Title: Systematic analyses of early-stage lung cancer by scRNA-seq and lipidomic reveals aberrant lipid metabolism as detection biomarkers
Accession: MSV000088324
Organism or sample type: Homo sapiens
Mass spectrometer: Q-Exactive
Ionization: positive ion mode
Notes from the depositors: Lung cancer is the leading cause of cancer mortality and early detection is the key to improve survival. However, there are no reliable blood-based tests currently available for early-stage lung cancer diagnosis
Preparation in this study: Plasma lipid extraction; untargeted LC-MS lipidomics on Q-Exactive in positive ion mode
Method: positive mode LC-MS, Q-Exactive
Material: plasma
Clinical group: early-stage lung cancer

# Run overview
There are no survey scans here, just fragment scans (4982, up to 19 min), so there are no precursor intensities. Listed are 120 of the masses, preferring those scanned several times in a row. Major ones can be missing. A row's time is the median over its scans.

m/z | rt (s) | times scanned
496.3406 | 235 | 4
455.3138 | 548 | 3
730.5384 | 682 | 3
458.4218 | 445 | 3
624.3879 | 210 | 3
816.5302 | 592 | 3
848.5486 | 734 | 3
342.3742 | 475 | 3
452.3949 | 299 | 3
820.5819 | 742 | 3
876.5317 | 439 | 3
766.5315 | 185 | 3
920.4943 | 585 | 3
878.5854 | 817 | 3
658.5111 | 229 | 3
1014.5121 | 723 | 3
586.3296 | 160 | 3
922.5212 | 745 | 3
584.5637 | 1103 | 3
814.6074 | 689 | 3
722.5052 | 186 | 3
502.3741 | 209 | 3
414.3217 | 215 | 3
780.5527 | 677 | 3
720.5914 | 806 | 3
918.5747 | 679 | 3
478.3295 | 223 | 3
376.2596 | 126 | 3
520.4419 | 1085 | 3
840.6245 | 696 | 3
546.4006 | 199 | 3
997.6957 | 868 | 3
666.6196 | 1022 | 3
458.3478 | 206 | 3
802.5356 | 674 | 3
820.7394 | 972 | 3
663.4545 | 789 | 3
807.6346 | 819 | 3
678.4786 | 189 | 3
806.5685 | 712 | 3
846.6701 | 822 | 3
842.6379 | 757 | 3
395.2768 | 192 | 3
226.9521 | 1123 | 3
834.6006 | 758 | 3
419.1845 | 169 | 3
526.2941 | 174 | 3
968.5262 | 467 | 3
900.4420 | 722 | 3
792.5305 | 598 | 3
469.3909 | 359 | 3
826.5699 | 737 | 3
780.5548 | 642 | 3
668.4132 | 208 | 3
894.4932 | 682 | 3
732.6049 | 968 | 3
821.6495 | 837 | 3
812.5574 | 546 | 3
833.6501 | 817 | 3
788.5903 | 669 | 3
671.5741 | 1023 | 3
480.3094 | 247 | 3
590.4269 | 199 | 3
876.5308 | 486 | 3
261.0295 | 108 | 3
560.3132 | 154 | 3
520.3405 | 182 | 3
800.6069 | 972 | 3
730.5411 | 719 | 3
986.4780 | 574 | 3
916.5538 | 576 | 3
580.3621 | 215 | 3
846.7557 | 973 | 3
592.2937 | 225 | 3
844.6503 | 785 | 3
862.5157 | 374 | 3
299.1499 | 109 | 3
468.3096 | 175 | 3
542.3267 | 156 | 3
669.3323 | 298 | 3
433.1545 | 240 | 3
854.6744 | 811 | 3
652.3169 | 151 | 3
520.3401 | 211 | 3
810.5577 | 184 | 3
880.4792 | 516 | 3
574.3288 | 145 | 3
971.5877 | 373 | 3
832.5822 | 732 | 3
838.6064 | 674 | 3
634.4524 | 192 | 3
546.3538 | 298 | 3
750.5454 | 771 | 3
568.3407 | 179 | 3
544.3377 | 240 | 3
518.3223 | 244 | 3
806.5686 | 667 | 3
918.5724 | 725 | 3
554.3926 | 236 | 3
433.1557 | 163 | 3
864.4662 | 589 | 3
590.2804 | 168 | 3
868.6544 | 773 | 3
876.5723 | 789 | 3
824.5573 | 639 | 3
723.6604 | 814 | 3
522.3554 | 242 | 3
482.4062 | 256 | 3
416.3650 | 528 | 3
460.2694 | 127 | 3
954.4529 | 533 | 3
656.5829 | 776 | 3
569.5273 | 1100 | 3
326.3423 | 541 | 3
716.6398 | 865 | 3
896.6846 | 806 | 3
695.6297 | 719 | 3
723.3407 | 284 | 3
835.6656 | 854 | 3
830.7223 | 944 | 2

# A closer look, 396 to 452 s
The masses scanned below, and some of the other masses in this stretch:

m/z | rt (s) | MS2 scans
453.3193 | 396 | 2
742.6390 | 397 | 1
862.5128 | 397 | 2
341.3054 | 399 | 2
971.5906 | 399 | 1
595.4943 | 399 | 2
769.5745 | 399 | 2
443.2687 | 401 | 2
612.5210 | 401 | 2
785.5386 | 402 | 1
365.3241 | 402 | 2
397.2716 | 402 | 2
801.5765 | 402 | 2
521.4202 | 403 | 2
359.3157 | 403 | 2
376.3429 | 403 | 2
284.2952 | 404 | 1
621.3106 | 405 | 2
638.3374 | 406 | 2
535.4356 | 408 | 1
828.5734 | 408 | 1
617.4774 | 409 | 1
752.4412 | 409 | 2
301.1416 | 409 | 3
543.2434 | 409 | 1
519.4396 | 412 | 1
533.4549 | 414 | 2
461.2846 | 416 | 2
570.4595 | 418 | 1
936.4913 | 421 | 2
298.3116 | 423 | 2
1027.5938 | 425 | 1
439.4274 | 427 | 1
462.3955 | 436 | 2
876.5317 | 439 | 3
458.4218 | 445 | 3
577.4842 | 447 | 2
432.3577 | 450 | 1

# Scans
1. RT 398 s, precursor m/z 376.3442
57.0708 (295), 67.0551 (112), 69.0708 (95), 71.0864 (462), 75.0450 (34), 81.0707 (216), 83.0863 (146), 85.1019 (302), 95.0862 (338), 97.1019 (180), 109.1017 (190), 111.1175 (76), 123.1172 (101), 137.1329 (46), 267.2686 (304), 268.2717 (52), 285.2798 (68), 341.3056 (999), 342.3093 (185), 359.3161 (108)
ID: Level 3: C21H42O4 | [M+NH4]+ | MG 18:0 or isomer. (monoacylglycerol).
Annotated peaks: 341.3056 C21H41O3+ (H2O + NH3 lost); 285.2798 C18H37O2+ (C3H9NO2 lost); 267.2686 C18H35O+; 137.1329 C10H17+; 123.1172 C9H15+; 111.1175 C8H15+; 109.1017 C8H13+; 97.1019 C7H13+; 95.0862 C7H11+; 85.1019 C6H13+; 83.0863 C6H11+; 81.0707 C6H9+; 75.0450 C3H7O2+; 71.0864 C5H11+

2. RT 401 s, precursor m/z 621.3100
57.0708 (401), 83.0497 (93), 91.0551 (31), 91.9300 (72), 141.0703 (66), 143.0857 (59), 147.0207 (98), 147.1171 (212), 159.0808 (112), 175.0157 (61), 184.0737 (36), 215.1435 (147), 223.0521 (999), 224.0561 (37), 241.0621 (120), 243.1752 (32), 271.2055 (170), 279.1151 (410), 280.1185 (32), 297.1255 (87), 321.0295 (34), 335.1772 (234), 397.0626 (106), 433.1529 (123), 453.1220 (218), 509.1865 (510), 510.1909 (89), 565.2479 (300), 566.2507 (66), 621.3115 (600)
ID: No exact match. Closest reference: Bis (2,4-di-tert-butylphenyl) pentaerythritol diphosphite, CC(C)(C)c1ccc(OP2OCC3(CO2)COP(Oc2ccc(C(C)(C)C)cc2C(C)(C)C)OC3)c(C(C)(C)C)c1 ([M+H]+ 605.3155), shifted by +15.9949 (+O). Formula C33H50O7P2, [M+H]+. The formula is firmer than the structure.
Annotated peaks: 621.3115 precursor; 509.1865 C25H35O7P2+ (C8H16 lost); 453.1220 C21H27O7P2+ (C12H24 lost); 297.1255 C15H22O4P+; 271.2055 C19H27O+; 243.1752 C17H23O+; 241.0621 C11H14O4P+; 215.1435 C15H19O+; 175.0157 C6H8O4P+; 159.0808 C11H11O+; 147.1171 C11H15+; 147.0207 C5H8O3P+; 143.0857 C11H11+; 141.0703 C11H9+; 91.0551 C7H7+; 83.0497 C5H7O+; 57.0708 C4H9+

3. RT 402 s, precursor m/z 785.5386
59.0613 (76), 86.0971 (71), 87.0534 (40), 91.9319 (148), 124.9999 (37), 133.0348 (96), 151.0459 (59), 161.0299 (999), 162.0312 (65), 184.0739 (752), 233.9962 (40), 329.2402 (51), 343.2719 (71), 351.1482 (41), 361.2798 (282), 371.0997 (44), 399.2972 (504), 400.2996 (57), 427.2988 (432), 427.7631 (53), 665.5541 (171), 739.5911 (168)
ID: Best ion formula, uncertain: C42H78N2O9P+. This scan alone may not settle the call.
Annotated peaks: 184.0739 C5H15NO4P+; 86.0971 C5H12N+; 59.0613 C2H7N2+

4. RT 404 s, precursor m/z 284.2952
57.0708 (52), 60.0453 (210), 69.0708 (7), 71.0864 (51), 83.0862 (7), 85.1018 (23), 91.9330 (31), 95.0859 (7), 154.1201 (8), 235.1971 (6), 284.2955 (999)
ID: C18H38NO+; most likely C18H37NO as [M+H]+. No structure assigned.
Possible structures for C18H37NO [M+H]+ (probability): N-hexadecylacetamide, CCCCCCCCCCCCCCCCNC(C)=O, p=40%; something else, p=60%
Annotated peaks: 284.2955 precursor; 85.1018 C6H13+ (C12H25NO lost); 71.0864 C5H11+; 60.0453 C2H6NO+; 57.0708 C4H9+

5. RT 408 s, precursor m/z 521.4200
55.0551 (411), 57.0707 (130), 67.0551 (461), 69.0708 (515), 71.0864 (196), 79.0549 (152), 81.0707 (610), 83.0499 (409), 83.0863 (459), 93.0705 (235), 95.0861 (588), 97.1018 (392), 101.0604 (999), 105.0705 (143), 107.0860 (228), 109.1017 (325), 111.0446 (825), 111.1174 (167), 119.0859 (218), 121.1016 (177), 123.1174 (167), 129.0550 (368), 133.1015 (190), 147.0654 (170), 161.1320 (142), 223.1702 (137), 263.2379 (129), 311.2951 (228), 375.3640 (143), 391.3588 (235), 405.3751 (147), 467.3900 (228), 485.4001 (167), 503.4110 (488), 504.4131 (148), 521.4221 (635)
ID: Formula only (level 4): ion C32H57O5+; adduct uncertain.
Annotated peaks: 521.4221 precursor; 503.4110 C32H55O4+ (H2O lost); 485.4001 C32H53O3+ (2 H2O lost); 467.3900 C32H51O2+ (3 H2O lost); 405.3751 C27H49O2+ (C5H8O3 lost); 391.3588 C26H47O2+ (C6H10O3 lost); 375.3640 C26H47O+ (C6H10O4 lost); 311.2951 C20H39O2+; 263.2379 C18H31O+; 223.1702 C14H23O2+; 147.0654 C6H11O4+; 133.1015 C10H13+; 129.0550 C6H9O3+; 123.1174 C9H15+; 121.1016 C9H13+; 119.0859 C9H11+; 111.1174 C8H15+; 111.0446 C6H7O2+; 109.1017 C8H13+; 107.0860 C8H11+; 105.0705 C8H9+; 101.0604 C5H9O2+; 97.1018 C7H13+; 95.0861 C7H11+; 93.0705 C7H9+; 83.0863 C6H11+; 83.0499 C5H7O+; 81.0707 C6H9+; 79.0549 C6H7+; 71.0864 C5H11+; 69.0708 C5H9+; 67.0551 C5H7+; 57.0707 C4H9+; 55.0551 C4H7+

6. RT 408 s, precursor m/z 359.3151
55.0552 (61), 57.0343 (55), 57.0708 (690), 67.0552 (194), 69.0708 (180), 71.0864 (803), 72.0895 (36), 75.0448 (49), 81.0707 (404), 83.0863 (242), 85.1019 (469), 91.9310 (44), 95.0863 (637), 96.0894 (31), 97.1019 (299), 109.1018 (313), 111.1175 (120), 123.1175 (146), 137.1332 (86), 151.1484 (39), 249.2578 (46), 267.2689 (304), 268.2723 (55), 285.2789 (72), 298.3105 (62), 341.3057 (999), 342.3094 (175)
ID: Appears at about the same time as scan 1, and the two masses fit one molecule, C21H42O4, as [M+NH4]+ there and [M+H]+ here. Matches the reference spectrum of MG 18:0: C21H42O4, ion [M+H]+. The spectrum gives chain length, not branching or attachment site. (monoacylglycerol).
Annotated peaks: 341.3057 C21H41O3+ (H2O lost); 285.2789 C18H37O2+ (C3H6O2 lost); 267.2689 C18H35O+ (C3H8O3 lost); 249.2578 C18H33+; 151.1484 C11H19+; 137.1332 C10H17+; 123.1175 C9H15+; 111.1175 C8H15+; 109.1018 C8H13+; 97.1019 C7H13+; 95.0863 C7H11+; 85.1019 C6H13+; 83.0863 C6H11+; 81.0707 C6H9+; 75.0448 C3H7O2+; 71.0864 C5H11+; 69.0708 C5H9+; 67.0552 C5H7+; 57.0708 C4H9+; 57.0343 C3H5O+; 55.0552 C4H7+

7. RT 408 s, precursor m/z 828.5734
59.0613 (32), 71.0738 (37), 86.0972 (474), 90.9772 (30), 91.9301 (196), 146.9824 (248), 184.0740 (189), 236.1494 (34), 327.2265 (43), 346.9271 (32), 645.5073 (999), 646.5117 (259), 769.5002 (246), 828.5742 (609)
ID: A weak lead: PC 35:1;O2, C43H84NO10P, [M+Na]+.
Annotated peaks: 828.5742 precursor; 769.5002 C40H75NaO10P+ (C3H9N lost); 146.9824 C2H5NaO4P+; 86.0972 C5H12N+

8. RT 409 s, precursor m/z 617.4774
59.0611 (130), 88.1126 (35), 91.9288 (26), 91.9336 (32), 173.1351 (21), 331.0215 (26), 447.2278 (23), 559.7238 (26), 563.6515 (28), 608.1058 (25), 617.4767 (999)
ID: Best ion formula, uncertain: C36H66NaO6+. This scan alone may not settle the call.

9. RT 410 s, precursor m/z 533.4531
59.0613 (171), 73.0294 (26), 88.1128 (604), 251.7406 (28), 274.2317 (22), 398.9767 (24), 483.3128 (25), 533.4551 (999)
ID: The ion is C32H62NaO4+. Another ion of the same compound would help confirm this.

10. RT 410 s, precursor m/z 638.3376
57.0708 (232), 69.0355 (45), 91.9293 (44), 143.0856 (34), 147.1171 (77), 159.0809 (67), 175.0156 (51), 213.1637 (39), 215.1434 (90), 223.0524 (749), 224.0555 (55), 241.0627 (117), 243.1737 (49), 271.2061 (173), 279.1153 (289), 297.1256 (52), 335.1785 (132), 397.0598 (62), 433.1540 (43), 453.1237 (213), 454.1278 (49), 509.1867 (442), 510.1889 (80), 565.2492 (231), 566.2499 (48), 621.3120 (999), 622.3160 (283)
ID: Comes out with scan 2, and the two masses fit one molecule, C33H50O7P2, as [M+H]+ there and [M+NH4]+ here. Tentatively CC(C)(C)c1ccc(OP2OCC3(CO2)COP(=O)(Oc2ccc(C(C)(C)C)cc2C(C)(C)C)OC3)c(C(C)(C)C)c1 (C33H50O7P2, [M+NH4]+).
Possible structures for C33H50O7P2 [M+NH4]+ (probability): CC(C)(C)c1ccc(OP2OCC3(CO2)COP(=O)(Oc2ccc(C(C)(C)C)cc2C(C)(C)C)OC3)c(C(C)(C)C)c1, p=55%; something else, p=45%
Annotated peaks: 621.3120 C33H51O7P2+ (NH3 lost); 565.2492 C29H43O7P2+ (C4H11N lost); 509.1867 C25H35O7P2+ (C8H19N lost); 453.1237 C21H27O7P2+ (C12H27N lost); 433.1540 C19H31O7P2+; 397.0598 C17H19O7P2+; 297.1256 C15H22O4P+; 271.2061 C19H27O+; 241.0627 C11H14O4P+; 215.1434 C15H19O+; 175.0156 C6H8O4P+; 159.0809 C11H11O+; 147.1171 C11H15+; 57.0708 C4H9+

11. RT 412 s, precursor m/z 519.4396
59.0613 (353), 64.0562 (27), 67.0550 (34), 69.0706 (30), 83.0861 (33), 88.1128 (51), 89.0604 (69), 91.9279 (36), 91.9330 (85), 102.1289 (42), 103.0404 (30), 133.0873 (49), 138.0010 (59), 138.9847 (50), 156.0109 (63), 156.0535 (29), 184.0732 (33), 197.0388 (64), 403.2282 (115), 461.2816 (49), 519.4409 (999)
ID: The ion is C31H60NaO4+. Another ion of the same compound would help confirm this.

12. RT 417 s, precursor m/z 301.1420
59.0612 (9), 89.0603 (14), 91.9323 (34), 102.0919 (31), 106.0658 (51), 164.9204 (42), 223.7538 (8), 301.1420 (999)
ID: By mass alone: 106.0658 C7H8N+, 89.0603 C4H9O2+, 59.0612 C2H7N2+. Possible markers: 89.0603 (polyethylene glycol unit).

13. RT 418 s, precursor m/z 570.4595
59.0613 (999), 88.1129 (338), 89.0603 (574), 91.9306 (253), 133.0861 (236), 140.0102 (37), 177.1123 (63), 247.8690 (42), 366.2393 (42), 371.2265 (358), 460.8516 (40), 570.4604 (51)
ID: By mass alone: 89.0603 C4H9O2+, 88.1129 C5H14N+, 59.0613 C2H7N2+. Possible markers: 89.0603 (polyethylene glycol unit).

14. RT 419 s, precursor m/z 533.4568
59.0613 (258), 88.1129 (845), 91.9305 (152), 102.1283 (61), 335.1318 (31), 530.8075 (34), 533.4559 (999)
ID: The ion is C32H62NaO4+. Another ion of the same compound would help confirm this. Some main peaks are unassigned, so the spectrum may be mixed.

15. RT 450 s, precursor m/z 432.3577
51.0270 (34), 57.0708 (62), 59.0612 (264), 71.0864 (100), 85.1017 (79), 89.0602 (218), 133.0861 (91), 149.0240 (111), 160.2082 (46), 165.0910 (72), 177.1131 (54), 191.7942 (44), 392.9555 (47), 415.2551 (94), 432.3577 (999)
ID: By mass alone: 89.0602 C4H9O2+, 85.1017 C6H13+, 71.0864 C5H11+, 59.0612 C2H7N2+, 57.0708 C4H9+. Possible markers: 89.0602 (polyethylene glycol unit).

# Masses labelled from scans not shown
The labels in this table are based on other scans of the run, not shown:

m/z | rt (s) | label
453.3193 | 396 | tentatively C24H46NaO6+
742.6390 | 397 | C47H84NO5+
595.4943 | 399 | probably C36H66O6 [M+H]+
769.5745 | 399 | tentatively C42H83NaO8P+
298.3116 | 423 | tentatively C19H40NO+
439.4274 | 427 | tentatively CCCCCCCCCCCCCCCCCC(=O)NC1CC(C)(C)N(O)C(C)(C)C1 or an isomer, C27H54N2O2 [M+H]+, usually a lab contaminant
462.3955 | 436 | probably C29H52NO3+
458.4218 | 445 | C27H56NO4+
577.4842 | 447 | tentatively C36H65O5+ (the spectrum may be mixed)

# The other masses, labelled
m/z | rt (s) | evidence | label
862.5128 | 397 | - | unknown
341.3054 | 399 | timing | probably [M+H-H2O]+ of the molecule that gives 359.3157 (putatively MG 18:0)
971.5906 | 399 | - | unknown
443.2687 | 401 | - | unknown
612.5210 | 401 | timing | probably [M+NH4]+ of the molecule that gives 595.4943 (C36H66O6)
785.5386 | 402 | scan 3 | tentatively C42H78N2O9P+
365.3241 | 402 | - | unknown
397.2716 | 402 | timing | probably [M+K]+ of the molecule that gives 359.3157 (putatively MG 18:0)
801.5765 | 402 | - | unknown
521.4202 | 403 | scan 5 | C32H57O5+
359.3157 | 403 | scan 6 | putatively MG 18:0, C21H42O4 [M+H]+
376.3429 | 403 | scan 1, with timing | probably [M+NH4]+ of the molecule that gives 359.3157 (putatively MG 18:0)
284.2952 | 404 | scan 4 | probably C18H37NO [M+H]+
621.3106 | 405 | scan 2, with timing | probably [M+H]+ of the molecule that gives 638.3374 (C33H50O7P2), usually a lab contaminant
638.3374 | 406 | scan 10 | tentatively CC(C)(C)c1ccc(OP2OCC3(CO2)COP(=O)(Oc2ccc(C(C)(C)C)cc2C(C)(C)C)OC3)c(C(C)(C)C)c1, C33H50O7P2 [M+NH4]+, usually a lab contaminant
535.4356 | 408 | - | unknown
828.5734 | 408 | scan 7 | tentatively PC 35:1;O2, C43H84NO10P [M+Na]+
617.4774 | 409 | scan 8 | tentatively C36H66NaO6+
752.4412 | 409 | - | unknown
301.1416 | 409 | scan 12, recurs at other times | unknown (perhaps background, or a peak's tail)
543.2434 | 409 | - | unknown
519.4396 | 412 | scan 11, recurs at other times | probably C31H60NaO4+ (perhaps background, or a peak's tail)
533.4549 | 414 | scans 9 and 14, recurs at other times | probably C32H62NaO4+ (perhaps background, or a peak's tail)
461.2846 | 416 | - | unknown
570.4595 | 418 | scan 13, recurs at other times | unknown (perhaps background, or a peak's tail)
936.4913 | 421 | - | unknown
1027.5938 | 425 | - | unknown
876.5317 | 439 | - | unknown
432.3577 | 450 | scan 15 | unknown

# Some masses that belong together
- At 399 s, 2 masses probably come from one molecule, C36H66O6: 595.4943 [M+H]+ and 612.5210 [M+NH4]+.
- At 403 s, 4 masses probably come from one molecule, putatively MG 18:0 (C21H42O4): 359.3157 [M+H]+, 376.3429 [M+NH4]+, 397.2716 [M+K]+ and 341.3054 [M+H-H2O]+.
- At 406 s, 2 masses probably come from one molecule, tentatively CC(C)(C)c1ccc(OP2OCC3(CO2)COP(=O)(Oc2ccc(C(C)(C)C)cc2C(C)(C)C)OC3)c(C(C)(C)C)c1 (C33H50O7P2), usually a lab contaminant: 638.3374 [M+NH4]+ and 621.3106 [M+H]+.